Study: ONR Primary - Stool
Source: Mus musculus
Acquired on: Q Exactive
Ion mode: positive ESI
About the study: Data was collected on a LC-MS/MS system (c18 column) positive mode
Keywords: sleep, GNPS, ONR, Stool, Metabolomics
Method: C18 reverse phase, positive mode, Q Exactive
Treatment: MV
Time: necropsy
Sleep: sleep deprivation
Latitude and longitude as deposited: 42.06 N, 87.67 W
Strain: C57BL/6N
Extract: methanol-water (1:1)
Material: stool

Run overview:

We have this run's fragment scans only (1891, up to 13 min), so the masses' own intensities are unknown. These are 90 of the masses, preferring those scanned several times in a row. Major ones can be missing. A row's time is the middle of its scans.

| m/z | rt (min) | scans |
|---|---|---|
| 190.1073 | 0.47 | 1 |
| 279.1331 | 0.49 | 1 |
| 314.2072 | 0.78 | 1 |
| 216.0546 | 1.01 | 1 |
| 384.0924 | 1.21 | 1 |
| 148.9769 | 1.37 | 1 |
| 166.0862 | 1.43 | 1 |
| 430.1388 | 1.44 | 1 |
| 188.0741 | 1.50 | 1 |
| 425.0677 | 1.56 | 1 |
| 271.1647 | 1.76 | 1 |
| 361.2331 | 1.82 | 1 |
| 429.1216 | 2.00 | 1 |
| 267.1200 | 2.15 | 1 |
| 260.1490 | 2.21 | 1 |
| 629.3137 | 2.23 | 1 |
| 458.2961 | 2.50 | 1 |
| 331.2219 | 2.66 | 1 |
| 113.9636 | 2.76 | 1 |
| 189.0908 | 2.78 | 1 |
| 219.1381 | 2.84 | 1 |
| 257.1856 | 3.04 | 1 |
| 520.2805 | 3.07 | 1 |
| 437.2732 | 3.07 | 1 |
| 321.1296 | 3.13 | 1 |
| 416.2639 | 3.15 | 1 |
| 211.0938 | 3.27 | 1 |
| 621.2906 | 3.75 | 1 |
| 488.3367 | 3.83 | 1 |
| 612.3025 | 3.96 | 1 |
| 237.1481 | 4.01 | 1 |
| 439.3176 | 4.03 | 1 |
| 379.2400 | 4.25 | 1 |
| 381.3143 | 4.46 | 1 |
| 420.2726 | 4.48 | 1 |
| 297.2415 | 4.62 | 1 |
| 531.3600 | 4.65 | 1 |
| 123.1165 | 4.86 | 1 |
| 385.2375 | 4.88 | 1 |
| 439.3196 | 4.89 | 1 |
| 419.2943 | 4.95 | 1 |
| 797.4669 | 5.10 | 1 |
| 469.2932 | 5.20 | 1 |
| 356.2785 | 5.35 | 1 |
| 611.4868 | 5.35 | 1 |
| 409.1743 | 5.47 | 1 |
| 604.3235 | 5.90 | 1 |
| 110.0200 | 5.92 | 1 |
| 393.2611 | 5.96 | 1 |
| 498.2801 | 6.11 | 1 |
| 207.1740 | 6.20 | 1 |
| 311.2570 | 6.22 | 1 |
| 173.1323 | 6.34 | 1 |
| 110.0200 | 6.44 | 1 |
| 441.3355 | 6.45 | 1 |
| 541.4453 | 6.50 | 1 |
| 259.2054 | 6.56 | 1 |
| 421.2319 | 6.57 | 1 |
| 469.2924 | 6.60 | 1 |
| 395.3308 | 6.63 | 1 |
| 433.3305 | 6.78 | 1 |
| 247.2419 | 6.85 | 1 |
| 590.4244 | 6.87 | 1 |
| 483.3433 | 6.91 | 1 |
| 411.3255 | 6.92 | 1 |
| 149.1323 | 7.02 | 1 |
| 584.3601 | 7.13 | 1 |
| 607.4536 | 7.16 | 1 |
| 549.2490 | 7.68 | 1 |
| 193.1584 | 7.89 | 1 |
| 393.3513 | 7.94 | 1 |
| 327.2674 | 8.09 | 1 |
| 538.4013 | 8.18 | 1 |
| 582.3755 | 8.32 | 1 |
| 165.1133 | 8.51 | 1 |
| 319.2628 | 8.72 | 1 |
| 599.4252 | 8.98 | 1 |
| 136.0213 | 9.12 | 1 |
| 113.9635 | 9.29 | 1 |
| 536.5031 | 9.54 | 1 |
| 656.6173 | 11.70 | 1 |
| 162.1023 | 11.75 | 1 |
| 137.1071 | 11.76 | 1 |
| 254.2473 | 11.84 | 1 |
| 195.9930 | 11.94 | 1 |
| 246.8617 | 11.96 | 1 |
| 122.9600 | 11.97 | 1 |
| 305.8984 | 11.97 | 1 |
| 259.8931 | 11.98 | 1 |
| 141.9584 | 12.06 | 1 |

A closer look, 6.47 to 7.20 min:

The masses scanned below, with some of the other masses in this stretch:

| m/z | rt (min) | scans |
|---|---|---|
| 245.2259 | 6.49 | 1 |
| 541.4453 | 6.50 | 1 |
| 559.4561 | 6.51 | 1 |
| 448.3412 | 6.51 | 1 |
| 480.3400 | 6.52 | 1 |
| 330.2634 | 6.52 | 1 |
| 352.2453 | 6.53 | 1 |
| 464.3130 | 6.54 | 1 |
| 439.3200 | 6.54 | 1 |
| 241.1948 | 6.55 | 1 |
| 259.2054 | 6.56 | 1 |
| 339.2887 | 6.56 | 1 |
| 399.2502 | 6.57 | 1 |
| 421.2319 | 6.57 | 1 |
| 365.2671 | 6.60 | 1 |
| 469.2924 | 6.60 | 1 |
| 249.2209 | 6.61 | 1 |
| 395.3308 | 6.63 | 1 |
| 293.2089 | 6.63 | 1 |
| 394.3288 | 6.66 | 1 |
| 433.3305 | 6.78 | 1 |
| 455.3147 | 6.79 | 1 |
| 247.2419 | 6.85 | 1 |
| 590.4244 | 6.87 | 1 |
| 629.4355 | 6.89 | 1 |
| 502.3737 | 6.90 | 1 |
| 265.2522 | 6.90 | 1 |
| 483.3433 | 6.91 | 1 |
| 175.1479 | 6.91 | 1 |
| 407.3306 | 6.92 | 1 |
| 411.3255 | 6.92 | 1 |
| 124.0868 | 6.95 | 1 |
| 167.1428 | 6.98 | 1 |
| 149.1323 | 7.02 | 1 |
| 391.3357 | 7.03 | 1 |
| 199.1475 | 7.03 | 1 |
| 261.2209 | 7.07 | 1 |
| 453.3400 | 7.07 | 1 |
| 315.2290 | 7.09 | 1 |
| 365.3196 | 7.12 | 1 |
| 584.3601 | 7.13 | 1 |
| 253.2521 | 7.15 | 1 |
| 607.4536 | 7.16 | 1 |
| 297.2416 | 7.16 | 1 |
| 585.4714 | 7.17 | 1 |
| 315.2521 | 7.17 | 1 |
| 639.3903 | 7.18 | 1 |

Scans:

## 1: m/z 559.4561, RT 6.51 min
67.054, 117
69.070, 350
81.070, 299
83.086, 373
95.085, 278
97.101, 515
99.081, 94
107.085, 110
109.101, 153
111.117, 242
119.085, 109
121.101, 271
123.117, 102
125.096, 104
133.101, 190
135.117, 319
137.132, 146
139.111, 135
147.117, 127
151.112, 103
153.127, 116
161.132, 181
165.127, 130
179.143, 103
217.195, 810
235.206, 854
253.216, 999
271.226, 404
Tentative composition C32H63O7+. Confidence 0.53.
Ranked candidates for C32H62O7 [M+H]+:
O=C(O)CCCCCCCCC(O)CCCCCCOC(=O)CCCCCCCCC(O)CCCCCCO, p=0.07
O=C(O)CCCCCCCCC(CCCCCCO)OC(=O)CCCCCCCCC(O)CCCCCCO, p=0.06
something else, p=0.87
Assigned peaks:
271.226 = C16H31O3+
253.216 = C16H29O2+
235.206 = C16H27O+
217.195 = C16H25+
179.143 = C12H19O+
165.127 = C11H17O+
161.132 = C12H17+
153.127 = C10H17O+
151.112 = C10H15O+
147.117 = C11H15+
139.111 = C9H15O+
137.132 = C10H17+
135.117 = C10H15+
133.101 = C10H13+
125.096 = C8H13O+
123.117 = C9H15+
121.101 = C9H13+
119.085 = C9H11+
111.117 = C8H15+
109.101 = C8H13+
107.085 = C8H11+
99.081 = C6H11O+
97.101 = C7H13+
95.085 = C7H11+
83.086 = C6H11+
81.070 = C6H9+
69.070 = C5H9+
67.054 = C5H7+

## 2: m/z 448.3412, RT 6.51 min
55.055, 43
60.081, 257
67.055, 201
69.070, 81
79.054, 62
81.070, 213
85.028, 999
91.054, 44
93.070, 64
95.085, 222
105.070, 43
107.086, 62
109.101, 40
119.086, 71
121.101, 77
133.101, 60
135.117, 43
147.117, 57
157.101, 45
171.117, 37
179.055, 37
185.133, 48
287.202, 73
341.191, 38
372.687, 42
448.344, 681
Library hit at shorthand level: CAR 20:4 | C27H45NO4 | [M+H]+. Compound class: acylcarnitine.
Assigned peaks:
448.344 = precursor
185.133 = C14H17+
171.117 = C13H15+
157.101 = C12H13+
147.117 = C11H15+
135.117 = C10H15+
133.101 = C10H13+
121.101 = C9H13+
119.086 = C9H11+
109.101 = C8H13+
107.086 = C8H11+
105.070 = C8H9+
95.085 = C7H11+
93.070 = C7H9+
91.054 = C7H7+
85.028 = C4H5O2+
81.070 = C6H9+
79.054 = C6H7+
69.070 = C5H9+
67.055 = C5H7+
60.081 = C3H10N+
55.055 = C4H7+

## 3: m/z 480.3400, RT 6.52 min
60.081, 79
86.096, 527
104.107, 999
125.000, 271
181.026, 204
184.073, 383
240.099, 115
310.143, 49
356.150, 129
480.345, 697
Small ions: 104.107 C5H14NO+, 86.096 C5H12N+, 60.081 C3H10N+. Often a marker: 104.107 (choline); isomers are possible.

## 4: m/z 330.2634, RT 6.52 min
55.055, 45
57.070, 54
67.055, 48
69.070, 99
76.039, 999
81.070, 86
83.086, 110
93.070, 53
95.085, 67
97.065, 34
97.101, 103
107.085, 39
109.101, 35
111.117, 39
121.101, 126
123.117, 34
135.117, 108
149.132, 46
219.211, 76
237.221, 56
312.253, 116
[M+H]+, C18H35NO4, CCCCCCCCCCCCCC(O)CC(=O)NCC(=O)O, 3-hydroxyhexadecanoyl glycine [level 2] Branching and double-bond position are not determined by this spectrum. Class: Organic acids and derivatives / Carboxylic acids and derivatives.
Assigned peaks:
312.253 = C18H34NO3+ (loss of H2O)
237.221 = C16H29O+ (loss of C2H7NO3)
219.211 = C16H27+
149.132 = C11H17+
135.117 = C10H15+
123.117 = C9H15+
121.101 = C9H13+
111.117 = C8H15+
109.101 = C8H13+
107.085 = C8H11+
97.101 = C7H13+
97.065 = C6H9O+
95.085 = C7H11+
93.070 = C7H9+
83.086 = C6H11+
81.070 = C6H9+
76.039 = C2H6NO2+
69.070 = C5H9+
67.055 = C5H7+
57.070 = C4H9+
55.055 = C4H7+

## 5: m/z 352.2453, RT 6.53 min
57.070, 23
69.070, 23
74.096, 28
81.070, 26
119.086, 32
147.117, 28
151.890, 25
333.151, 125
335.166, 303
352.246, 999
Elutes with scan 4, and together they fit one molecule, C18H35NO4, as [M+H]+ there and [M+Na]+ here. The ion is then C18H35NNaO4+.

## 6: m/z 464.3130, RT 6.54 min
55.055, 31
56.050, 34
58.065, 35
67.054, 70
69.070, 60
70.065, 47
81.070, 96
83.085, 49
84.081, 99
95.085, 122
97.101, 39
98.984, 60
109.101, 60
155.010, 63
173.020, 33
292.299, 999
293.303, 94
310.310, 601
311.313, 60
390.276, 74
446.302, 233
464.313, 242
C23H47NO6P+; most likely C23H46NO6P as [M+H]+. No structure assigned. Confidence 0.98. Class: Glycerophospholipids.
Ranked candidates for C23H46NO6P [M+H]+:
CCCCCC=CCC=CCCCCCCCCNCCOP(=O)(O)OCC(O)CO (in silico), p=0.13
something else, p=0.87
Assigned peaks:
464.313 = precursor
446.302 = C23H45NO5P+ (loss of H2O)
390.276 = C20H41NO4P+ (loss of C3H6O2)
310.310 = C20H40NO+
292.299 = C20H38N+
155.010 = C3H8O5P+
109.101 = C8H13+
98.984 = H4O4P+
95.085 = C7H11+
84.081 = C5H10N+
83.085 = C6H11+
81.070 = C6H9+
70.065 = C4H8N+
69.070 = C5H9+
67.054 = C5H7+

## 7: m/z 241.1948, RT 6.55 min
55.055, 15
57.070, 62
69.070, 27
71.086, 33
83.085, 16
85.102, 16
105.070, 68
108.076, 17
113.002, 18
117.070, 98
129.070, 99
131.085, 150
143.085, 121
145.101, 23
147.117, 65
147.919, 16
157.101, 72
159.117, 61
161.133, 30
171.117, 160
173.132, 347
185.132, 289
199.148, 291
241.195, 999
The ion is C18H25+. Confidence 0.99.
Assigned peaks:
241.195 = precursor
199.148 = C15H19+ (loss of C3H6)
185.132 = C14H17+ (loss of C4H8)
173.132 = C13H17+ (loss of C5H8)
171.117 = C13H15+ (loss of C5H10)
161.133 = C12H17+ (loss of C6H8)
159.117 = C12H15+ (loss of C6H10)
157.101 = C12H13+ (loss of C6H12)
147.117 = C11H15+ (loss of C7H10)
145.101 = C11H13+ (loss of C7H12)
143.085 = C11H11+ (loss of C7H14)
131.085 = C10H11+
129.070 = C10H9+
117.070 = C9H9+
105.070 = C8H9+
85.102 = C6H13+
83.085 = C6H11+
71.086 = C5H11+
69.070 = C5H9+
57.070 = C4H9+
55.055 = C4H7+

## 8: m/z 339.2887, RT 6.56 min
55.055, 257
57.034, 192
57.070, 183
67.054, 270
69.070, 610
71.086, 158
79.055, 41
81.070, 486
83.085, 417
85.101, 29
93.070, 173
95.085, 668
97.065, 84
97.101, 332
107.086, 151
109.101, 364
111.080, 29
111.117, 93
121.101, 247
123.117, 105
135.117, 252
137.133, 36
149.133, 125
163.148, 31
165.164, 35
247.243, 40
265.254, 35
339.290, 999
C21H39O3+; most likely C21H40O4 as [M+H-H2O]+. No structure assigned. Confidence 0.98. Class: Glycerolipids.
Assigned peaks:
339.290 = precursor
165.164 = C12H21+
163.148 = C12H19+
149.133 = C11H17+
137.133 = C10H17+
135.117 = C10H15+
123.117 = C9H15+
121.101 = C9H13+
111.117 = C8H15+
111.080 = C7H11O+
109.101 = C8H13+
107.086 = C8H11+
97.101 = C7H13+
97.065 = C6H9O+
95.085 = C7H11+
93.070 = C7H9+
85.101 = C6H13+
83.085 = C6H11+
81.070 = C6H9+
79.055 = C6H7+
71.086 = C5H11+
69.070 = C5H9+
67.054 = C5H7+
57.070 = C4H9+
57.034 = C3H5O+
55.055 = C4H7+

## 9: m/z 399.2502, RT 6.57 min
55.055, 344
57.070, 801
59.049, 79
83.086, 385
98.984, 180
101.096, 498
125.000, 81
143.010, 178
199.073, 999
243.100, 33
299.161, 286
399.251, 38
Tri(butoxyethyl)phosphate, CCCCOCCOP(=O)(OCCOCCCC)OCCOCCCC; C18H39O7P, [M+H]+. No standard was run. Confidence 0.97. Class: Organic phosphoric acids and derivatives.
Ranked candidates for C18H39O7P [M+H]+:
Tri(butoxyethyl)phosphate, CCCCOCCOP(=O)(OCCOCCCC)OCCOCCCC, p=0.97
something else, p=0.03
Assigned peaks:
399.251 = precursor
299.161 = C12H28O6P+ from *OP(=O)(OCCOCCCC)OCCOCCCC
199.073 = C6H16O5P+
143.010 = C2H8O5P+
125.000 = C2H6O4P+
101.096 = C6H13O+ from *CCOCCCC
98.984 = H4O4P+
83.086 = C6H11+
59.049 = C3H7O+
57.070 = C4H9+ from *CCCC
55.055 = C4H7+

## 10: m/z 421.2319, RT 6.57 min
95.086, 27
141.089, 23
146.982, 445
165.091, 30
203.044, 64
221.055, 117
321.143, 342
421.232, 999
Elutes with scan 9, and together they fit one molecule, C18H39O7P, as [M+H]+ there and [M+Na]+ here. So this ion is probably C18H39NaO7P+.
Ranked candidates for C18H39O7P [M+Na]+:
Tri(butoxyethyl)phosphate, CCCCOCCOP(=O)(OCCOCCCC)OCCOCCCC, p=0.17
something else, p=0.83
Assigned peaks:
421.232 = precursor
321.143 = C12H27NaO6P+
221.055 = C6H15NaO5P+
203.044 = C6H13NaO4P+
165.091 = C10H13O2+
146.982 = C2H5NaO4P+
141.089 = C6H14NaO2+
95.086 = C7H11+

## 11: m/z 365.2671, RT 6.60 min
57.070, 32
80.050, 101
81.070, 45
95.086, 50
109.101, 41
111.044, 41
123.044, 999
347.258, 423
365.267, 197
The ion is C22H37O4+. Confidence 0.99.
Assigned peaks:
365.267 = precursor
347.258 = C22H35O3+ (loss of H2O)
123.044 = C7H7O2+
111.044 = C6H7O2+
109.101 = C8H13+
95.086 = C7H11+
81.070 = C6H9+

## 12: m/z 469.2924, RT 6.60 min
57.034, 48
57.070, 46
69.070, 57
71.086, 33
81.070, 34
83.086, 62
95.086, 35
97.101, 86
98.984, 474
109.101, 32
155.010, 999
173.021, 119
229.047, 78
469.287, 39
[M+H]+ of LPG O-16:1, C22H45O8P. Confidence 0.93.
Assigned peaks:
469.287 = precursor
229.047 = C6H14O7P+
173.021 = C3H10O6P+
155.010 = C3H8O5P+
98.984 = H4O4P+
97.101 = C7H13+
83.086 = C6H11+
69.070 = C5H9+
57.070 = C4H9+
57.034 = C3H5O+

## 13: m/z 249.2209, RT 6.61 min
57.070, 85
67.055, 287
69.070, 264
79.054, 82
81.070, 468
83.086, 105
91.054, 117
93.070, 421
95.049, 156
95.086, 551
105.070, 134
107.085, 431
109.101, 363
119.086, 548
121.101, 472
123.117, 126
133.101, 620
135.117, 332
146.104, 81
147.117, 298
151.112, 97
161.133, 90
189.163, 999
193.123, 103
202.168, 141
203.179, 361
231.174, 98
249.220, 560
The ion is C17H29O+. Confidence 1.00.
Assigned peaks:
249.220 = precursor
203.179 = C15H23+ (loss of C2H6O)
189.163 = C14H21+ (loss of C3H8O)
161.133 = C12H17+ (loss of C5H12O)
151.112 = C10H15O+ (loss of C7H14)
147.117 = C11H15+
135.117 = C10H15+
133.101 = C10H13+
123.117 = C9H15+
121.101 = C9H13+
119.086 = C9H11+
109.101 = C8H13+
107.085 = C8H11+
105.070 = C8H9+
95.086 = C7H11+
95.049 = C6H7O+
93.070 = C7H9+
91.054 = C7H7+
83.086 = C6H11+
81.070 = C6H9+
79.054 = C6H7+
69.070 = C5H9+
67.055 = C5H7+
57.070 = C4H9+

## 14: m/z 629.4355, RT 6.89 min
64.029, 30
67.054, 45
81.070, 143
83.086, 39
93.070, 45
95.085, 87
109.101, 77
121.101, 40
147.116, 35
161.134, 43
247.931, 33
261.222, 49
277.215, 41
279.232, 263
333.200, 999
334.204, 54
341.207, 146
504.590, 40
Formula candidates: C33H61N2O9+, score 0.38. Small ions: 109.101 C8H13+, 95.085 C7H11+, 81.070 C6H9+.

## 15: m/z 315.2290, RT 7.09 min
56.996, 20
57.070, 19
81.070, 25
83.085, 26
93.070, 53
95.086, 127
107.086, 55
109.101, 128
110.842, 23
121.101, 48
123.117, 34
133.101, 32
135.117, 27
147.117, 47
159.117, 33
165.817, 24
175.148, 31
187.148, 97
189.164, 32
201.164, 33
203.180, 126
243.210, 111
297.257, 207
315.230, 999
Tentative composition C19H32NaO2+. May be an in-source fragment. Confidence 0.80.
Assigned peaks:
315.230 = precursor
243.210 = C18H27+
203.180 = C15H23+
201.164 = C15H21+
189.164 = C14H21+
187.148 = C14H19+
175.148 = C13H19+
159.117 = C12H15+
147.117 = C11H15+
135.117 = C10H15+
133.101 = C10H13+
123.117 = C9H15+
121.101 = C9H13+
109.101 = C8H13+
107.086 = C8H11+
95.086 = C7H11+
93.070 = C7H9+
83.085 = C6H11+
81.070 = C6H9+
57.070 = C4H9+

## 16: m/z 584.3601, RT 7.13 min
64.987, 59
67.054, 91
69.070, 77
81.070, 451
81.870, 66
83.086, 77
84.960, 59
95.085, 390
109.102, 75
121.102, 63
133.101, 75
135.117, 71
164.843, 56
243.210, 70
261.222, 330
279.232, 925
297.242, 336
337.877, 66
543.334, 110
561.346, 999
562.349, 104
Small ions: 135.117 C10H15+, 133.101 C10H13+, 121.102 C9H13+, 109.102 C8H13+, 95.085 C7H11+, 83.086 C6H11+, 81.070 C6H9+, 69.070 C5H9+, 67.054 C5H7+.

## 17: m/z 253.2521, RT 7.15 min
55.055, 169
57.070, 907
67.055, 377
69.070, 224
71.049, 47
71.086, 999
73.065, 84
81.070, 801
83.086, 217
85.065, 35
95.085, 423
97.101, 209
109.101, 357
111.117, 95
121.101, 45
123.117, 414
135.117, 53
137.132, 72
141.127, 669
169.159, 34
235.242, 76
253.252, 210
The ion is C17H33O+. Confidence 1.00. Class: Fatty Acyls.
Assigned peaks:
253.252 = precursor
235.242 = C17H31+ (loss of H2O)
141.127 = C9H17O+
137.132 = C10H17+
135.117 = C10H15+
123.117 = C9H15+
121.101 = C9H13+
111.117 = C8H15+
109.101 = C8H13+
97.101 = C7H13+
95.085 = C7H11+
83.086 = C6H11+
81.070 = C6H9+
73.065 = C4H9O+
71.086 = C5H11+
71.049 = C4H7O+
69.070 = C5H9+
67.055 = C5H7+
57.070 = C4H9+
55.055 = C4H7+

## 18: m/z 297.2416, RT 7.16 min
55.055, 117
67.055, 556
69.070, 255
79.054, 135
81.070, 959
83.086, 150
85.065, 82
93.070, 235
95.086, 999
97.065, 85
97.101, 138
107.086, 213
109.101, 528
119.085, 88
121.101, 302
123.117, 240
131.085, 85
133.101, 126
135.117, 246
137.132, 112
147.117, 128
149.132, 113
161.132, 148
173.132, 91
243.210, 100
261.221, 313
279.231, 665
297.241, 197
The ion is C18H33O3+. Confidence 1.00.
Assigned peaks:
297.241 = precursor
279.231 = C18H31O2+ (loss of H2O)
261.221 = C18H29O+ (loss of 2 H2O)
243.210 = C18H27+ (loss of 3 H2O)
161.132 = C12H17+
149.132 = C11H17+
147.117 = C11H15+
137.132 = C10H17+
135.117 = C10H15+
133.101 = C10H13+
131.085 = C10H11+
123.117 = C9H15+
121.101 = C9H13+
119.085 = C9H11+
109.101 = C8H13+
107.086 = C8H11+
97.101 = C7H13+
97.065 = C6H9O+
95.086 = C7H11+
93.070 = C7H9+
85.065 = C5H9O+
83.086 = C6H11+
81.070 = C6H9+
79.054 = C6H7+
69.070 = C5H9+
67.055 = C5H7+
55.055 = C4H7+

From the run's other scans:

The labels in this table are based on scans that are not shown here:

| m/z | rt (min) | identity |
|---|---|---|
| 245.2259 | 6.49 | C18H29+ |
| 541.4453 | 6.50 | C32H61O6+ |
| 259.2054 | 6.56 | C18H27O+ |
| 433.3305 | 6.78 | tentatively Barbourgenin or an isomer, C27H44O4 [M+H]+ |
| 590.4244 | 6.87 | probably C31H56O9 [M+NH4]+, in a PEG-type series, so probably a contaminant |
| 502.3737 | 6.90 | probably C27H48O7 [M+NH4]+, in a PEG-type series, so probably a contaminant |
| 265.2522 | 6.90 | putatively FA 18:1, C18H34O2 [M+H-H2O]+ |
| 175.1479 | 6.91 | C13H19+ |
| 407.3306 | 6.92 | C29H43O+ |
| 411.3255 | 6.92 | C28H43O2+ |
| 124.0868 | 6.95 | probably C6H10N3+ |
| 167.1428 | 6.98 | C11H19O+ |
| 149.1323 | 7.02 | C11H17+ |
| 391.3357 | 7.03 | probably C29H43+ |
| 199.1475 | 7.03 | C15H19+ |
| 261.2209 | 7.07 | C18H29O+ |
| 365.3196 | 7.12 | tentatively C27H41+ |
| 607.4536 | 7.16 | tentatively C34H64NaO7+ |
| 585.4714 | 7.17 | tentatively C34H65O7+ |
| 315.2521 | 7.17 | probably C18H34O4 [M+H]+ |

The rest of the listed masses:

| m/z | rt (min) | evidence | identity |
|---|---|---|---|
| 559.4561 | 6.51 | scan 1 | tentatively C32H63O7+ |
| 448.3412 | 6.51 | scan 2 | putatively CAR 20:4, C27H45NO4 [M+H]+ |
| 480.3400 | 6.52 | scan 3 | no label |
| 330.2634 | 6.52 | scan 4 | putatively 3-hydroxyhexadecanoyl glycine or an isomer, C18H35NO4 [M+H]+ |
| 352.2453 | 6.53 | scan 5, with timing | probably [M+Na]+ of the molecule that gives 330.2634 (putatively 3-hydroxyhexadecanoyl glycine or an isomer) |
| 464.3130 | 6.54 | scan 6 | probably C23H46NO6P [M+H]+ |
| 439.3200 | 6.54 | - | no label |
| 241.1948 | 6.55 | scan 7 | C18H25+ |
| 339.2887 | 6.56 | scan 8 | probably C21H40O4 [M+H-H2O]+ |
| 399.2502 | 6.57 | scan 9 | Tri(butoxyethyl)phosphate, C18H39O7P [M+H]+, usually a lab contaminant |
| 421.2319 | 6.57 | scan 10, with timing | probably [M+Na]+ of the molecule that gives 399.2502 (Tri(butoxyethyl)phosphate), usually a lab contaminant |
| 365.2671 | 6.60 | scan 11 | C22H37O4+ |
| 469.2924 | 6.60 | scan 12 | LPG O-16:1, C22H45O8P [M+H]+ |
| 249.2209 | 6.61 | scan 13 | C17H29O+ |
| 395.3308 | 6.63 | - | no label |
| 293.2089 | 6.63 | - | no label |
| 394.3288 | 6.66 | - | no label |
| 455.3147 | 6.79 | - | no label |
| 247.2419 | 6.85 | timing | probably [M+H-2H2O]+ of the molecule that gives 265.2522 (putatively FA 18:1) |
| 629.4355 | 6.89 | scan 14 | no label |
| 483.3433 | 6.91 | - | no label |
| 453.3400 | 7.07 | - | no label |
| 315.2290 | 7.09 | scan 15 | tentatively C19H32NaO2+ |
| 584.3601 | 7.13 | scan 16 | no label |
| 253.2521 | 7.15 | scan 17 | C17H33O+ |
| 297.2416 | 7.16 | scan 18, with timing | probably [M+H-H2O]+ of the molecule that gives 315.2521 (C18H34O4) |
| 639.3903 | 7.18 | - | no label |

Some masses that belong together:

- At 6.52 min, 2 masses probably come from one molecule, putatively 3-hydroxyhexadecanoyl glycine or an isomer (C18H35NO4): 330.2634 [M+H]+ and 352.2453 [M+Na]+.
- At 6.57 min, 2 masses probably come from one molecule, Tri(butoxyethyl)phosphate (C18H39O7P), usually a lab contaminant: 399.2502 [M+H]+ and 421.2319 [M+Na]+.
- At 6.90 min, 2 masses probably come from one molecule, putatively FA 18:1 (C18H34O2): 265.2522 [M+H-H2O]+ and 247.2419 [M+H-2H2O]+.
- At 7.17 min, 2 masses probably come from one molecule, C18H34O4: 315.2521 [M+H]+ and 297.2416 [M+H-H2O]+.